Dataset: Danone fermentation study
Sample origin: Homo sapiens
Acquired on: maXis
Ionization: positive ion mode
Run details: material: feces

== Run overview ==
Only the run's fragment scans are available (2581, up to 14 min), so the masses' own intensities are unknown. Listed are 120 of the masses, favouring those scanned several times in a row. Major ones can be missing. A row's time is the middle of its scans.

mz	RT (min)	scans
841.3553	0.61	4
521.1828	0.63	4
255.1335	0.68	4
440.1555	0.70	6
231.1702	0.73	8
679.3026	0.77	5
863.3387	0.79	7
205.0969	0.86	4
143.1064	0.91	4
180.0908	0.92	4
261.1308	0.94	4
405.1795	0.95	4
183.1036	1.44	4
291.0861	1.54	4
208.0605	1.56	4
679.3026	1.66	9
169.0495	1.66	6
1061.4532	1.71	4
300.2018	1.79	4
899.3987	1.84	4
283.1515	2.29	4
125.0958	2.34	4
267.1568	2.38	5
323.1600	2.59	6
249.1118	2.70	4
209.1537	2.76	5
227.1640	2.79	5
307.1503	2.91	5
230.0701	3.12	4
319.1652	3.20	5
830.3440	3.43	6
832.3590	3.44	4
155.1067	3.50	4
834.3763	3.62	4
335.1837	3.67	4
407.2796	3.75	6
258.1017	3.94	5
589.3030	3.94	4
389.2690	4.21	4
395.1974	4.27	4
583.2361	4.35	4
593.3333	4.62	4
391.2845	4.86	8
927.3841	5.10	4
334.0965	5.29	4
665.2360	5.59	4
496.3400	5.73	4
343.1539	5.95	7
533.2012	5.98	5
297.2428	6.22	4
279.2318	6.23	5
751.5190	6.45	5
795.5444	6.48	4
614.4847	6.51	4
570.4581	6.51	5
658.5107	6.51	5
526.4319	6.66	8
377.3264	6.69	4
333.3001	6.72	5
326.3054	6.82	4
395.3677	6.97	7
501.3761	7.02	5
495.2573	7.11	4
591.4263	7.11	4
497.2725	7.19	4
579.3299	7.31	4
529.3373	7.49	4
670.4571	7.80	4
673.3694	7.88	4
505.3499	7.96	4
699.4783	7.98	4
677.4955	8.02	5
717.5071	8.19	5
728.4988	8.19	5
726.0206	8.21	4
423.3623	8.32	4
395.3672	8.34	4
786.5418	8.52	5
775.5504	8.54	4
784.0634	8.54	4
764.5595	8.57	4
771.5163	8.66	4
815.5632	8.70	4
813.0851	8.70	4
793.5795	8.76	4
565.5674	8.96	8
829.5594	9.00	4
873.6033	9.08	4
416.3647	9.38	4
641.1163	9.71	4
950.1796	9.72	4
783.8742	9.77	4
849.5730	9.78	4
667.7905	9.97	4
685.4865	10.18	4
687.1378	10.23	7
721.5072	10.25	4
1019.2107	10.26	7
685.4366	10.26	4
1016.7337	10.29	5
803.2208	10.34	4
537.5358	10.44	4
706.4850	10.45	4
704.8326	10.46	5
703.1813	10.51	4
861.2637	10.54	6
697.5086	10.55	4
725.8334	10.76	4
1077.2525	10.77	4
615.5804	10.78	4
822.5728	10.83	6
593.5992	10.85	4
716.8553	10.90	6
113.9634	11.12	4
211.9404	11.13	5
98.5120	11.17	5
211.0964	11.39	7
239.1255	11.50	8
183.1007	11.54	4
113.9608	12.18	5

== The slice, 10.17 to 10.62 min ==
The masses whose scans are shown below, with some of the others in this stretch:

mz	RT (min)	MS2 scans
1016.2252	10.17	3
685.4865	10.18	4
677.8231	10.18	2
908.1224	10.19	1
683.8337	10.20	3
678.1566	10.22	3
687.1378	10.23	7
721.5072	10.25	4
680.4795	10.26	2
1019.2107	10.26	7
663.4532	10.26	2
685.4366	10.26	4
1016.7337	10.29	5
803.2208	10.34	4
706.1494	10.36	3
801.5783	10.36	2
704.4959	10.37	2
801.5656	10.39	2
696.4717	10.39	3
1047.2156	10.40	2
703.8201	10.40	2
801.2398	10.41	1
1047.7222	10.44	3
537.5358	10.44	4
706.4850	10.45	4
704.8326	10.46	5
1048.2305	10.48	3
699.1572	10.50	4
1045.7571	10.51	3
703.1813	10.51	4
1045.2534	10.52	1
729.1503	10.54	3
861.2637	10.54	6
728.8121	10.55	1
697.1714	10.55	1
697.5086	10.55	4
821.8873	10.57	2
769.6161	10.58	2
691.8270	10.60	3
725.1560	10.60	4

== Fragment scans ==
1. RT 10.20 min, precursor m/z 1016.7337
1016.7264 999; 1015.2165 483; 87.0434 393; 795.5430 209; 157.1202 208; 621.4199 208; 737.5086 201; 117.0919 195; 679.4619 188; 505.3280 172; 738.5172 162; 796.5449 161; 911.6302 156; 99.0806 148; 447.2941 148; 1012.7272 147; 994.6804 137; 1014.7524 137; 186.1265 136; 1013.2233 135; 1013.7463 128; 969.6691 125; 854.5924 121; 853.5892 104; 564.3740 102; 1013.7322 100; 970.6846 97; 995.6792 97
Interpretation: Small ions: 99.0806 C6H11O+, 87.0434 C4H7O2+.

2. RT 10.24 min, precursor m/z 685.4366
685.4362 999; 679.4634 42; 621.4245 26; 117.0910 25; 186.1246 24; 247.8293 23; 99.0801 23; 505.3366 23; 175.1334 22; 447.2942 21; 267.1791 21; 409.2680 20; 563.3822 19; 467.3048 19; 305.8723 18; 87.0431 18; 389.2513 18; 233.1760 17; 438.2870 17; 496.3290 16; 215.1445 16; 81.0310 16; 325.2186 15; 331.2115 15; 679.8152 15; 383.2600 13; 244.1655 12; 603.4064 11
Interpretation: Tentative composition C42H63NaO4P+. Another ion of the same compound would help confirm this.

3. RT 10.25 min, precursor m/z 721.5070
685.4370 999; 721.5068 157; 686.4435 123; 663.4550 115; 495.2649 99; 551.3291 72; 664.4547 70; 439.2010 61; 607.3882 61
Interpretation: Tentative composition C44H70N2O4P+. Another ion of the same compound would help confirm this. Some main peaks are unassigned, so the spectrum may be mixed.

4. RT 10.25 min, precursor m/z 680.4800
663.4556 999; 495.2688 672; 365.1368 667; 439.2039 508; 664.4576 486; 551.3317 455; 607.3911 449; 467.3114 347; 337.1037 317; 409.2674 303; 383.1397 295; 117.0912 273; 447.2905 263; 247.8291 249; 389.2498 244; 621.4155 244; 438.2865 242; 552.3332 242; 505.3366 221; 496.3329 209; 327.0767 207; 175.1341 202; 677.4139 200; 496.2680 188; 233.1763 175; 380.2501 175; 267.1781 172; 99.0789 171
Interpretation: Tentative composition C42H67NO4P+. This scan alone may not settle the call.

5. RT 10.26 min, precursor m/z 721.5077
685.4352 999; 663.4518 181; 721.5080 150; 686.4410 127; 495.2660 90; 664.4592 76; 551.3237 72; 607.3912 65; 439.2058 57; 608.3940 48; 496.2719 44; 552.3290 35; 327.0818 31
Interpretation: Tentative composition C44H70N2O4P+. Another ion of the same compound would help confirm this. Some main peaks are unassigned, so the spectrum may be mixed.

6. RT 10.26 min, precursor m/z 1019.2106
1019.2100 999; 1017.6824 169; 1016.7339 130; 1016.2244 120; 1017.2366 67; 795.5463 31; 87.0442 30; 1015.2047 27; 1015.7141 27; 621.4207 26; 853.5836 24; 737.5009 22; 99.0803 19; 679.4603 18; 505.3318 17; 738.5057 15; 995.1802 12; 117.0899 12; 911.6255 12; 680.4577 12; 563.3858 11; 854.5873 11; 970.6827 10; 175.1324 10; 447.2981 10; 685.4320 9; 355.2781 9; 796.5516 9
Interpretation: Small ions: 99.0803 C6H11O+, 87.0442 C4H7O2+.

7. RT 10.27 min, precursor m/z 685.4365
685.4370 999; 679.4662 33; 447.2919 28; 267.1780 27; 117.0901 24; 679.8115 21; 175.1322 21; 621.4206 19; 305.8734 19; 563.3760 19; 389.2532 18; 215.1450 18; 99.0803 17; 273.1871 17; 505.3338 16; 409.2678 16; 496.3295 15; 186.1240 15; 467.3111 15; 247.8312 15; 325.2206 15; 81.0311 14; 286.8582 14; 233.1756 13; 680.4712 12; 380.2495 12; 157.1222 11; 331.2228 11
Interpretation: Tentative composition C42H63NaO4P+. Another ion of the same compound would help confirm this.

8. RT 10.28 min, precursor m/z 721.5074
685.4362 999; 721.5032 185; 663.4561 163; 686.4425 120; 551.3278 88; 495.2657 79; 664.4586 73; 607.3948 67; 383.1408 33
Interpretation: Tentative composition C44H70N2O4P+. Another ion of the same compound would help confirm this. Some main peaks are unassigned, so the spectrum may be mixed.

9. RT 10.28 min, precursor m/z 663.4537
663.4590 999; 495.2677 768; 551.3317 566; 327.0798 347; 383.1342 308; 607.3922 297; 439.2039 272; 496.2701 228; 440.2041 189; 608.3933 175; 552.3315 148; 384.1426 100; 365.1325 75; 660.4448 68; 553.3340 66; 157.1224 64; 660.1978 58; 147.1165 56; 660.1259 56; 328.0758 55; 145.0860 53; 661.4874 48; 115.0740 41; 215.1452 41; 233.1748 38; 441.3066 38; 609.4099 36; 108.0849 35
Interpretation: Small ions: 147.1165 C11H15+.

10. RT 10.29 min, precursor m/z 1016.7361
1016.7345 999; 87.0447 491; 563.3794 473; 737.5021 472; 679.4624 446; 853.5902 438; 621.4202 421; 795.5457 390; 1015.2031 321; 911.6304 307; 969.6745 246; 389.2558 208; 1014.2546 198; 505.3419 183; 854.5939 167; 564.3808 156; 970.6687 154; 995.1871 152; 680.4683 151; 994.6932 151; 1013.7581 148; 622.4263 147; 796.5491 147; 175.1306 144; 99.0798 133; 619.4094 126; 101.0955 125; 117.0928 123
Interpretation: Small ions: 101.0955 C6H13O+, 99.0798 C6H11O+.

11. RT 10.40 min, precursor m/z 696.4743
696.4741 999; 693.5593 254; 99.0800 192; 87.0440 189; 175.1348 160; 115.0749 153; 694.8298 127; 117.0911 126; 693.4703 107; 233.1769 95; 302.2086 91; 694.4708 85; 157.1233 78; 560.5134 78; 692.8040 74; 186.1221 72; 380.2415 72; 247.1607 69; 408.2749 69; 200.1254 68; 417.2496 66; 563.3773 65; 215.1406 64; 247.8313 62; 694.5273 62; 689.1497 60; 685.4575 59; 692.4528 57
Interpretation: Small ions: 115.0749 C6H11O2+, 99.0800 C6H11O+, 87.0440 C4H7O2+.

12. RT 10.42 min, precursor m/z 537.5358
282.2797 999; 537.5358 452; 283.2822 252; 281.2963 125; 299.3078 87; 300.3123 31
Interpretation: The ion is C34H69N2O2+. This scan alone may not settle the call.

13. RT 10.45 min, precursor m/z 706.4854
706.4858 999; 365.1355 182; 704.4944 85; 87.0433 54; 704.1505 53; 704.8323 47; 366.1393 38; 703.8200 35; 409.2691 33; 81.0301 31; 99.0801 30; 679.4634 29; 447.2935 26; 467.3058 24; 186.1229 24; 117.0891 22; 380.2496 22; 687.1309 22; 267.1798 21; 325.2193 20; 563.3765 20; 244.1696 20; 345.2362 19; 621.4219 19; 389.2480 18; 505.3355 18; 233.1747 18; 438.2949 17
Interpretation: Small ions: 99.0801 C6H11O+, 87.0433 C4H7O2+.

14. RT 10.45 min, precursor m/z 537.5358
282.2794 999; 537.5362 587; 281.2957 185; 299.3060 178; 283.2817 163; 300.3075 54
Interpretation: The ion is C34H69N2O2+.

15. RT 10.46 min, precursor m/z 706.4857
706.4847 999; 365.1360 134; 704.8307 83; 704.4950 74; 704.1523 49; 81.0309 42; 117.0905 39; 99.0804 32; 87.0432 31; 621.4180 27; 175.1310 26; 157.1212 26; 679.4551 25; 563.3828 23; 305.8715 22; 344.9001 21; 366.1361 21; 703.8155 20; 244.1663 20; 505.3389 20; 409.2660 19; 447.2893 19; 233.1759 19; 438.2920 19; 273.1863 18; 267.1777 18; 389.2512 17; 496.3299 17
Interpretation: Small ions: 117.0905 C6H13O2+, 99.0804 C6H11O+.

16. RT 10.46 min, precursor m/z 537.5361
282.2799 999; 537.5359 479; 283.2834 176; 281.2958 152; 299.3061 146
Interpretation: The ion is C34H69N2O2+. This scan alone may not settle the call.

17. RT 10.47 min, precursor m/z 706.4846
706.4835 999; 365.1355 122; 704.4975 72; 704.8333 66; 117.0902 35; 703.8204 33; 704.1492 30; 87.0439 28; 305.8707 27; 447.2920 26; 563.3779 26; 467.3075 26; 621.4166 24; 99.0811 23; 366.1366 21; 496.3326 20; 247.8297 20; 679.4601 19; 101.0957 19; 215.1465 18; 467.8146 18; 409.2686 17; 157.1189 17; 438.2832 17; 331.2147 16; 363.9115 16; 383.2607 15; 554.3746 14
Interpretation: Small ions: 117.0902 C6H13O2+, 101.0957 C6H13O+, 87.0439 C4H7O2+.

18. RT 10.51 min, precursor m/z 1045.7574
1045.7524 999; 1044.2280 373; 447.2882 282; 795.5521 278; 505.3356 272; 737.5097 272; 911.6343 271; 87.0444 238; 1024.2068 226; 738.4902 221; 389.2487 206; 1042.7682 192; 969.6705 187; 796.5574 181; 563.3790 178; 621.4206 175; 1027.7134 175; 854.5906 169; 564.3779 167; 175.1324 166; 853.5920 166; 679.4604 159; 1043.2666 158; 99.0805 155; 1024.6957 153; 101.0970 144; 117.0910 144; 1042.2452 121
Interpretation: Small ions: 117.0910 C6H13O2+, 99.0805 C6H11O+.

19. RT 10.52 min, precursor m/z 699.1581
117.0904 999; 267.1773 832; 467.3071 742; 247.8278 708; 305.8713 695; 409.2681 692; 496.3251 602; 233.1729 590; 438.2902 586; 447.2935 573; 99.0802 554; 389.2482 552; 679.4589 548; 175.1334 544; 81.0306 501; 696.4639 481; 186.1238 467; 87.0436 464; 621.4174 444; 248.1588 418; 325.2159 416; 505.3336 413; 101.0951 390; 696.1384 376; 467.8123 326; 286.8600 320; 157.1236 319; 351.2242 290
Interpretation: Small ions: 117.0904 C6H13O2+, 99.0802 C6H11O+, 87.0436 C4H7O2+.

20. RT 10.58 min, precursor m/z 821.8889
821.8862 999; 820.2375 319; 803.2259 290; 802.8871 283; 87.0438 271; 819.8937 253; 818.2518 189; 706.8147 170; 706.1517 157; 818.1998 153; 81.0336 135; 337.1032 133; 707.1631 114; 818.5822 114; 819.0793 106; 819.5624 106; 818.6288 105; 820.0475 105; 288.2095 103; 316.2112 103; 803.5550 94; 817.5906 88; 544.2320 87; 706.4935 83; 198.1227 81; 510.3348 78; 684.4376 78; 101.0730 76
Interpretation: Small ions: 87.0438 C4H7O2+, 81.0336 C5H5O+.

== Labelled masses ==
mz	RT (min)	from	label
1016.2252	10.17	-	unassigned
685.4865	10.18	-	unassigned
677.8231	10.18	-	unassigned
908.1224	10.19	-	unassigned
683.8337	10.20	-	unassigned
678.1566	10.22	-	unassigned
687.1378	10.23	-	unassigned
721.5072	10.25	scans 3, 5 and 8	tentatively C44H70N2O4P+ (the spectrum may be mixed)
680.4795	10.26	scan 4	tentatively C42H67NO4P+
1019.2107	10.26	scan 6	unassigned
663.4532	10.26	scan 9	unassigned
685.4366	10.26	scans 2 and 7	tentatively C42H63NaO4P+
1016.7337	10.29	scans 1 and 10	unassigned
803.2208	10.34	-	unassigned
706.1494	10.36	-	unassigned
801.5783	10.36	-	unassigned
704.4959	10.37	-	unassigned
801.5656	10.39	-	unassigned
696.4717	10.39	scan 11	unassigned
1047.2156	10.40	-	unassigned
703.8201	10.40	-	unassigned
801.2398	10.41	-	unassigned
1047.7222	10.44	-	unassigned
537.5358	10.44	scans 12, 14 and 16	probably C34H69N2O2+
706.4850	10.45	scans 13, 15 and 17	unassigned
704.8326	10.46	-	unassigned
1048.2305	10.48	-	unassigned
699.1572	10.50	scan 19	unassigned
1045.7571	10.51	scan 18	unassigned
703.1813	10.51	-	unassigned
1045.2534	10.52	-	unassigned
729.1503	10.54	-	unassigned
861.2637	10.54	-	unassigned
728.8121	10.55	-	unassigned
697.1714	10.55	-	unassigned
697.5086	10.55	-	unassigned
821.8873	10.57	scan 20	unassigned
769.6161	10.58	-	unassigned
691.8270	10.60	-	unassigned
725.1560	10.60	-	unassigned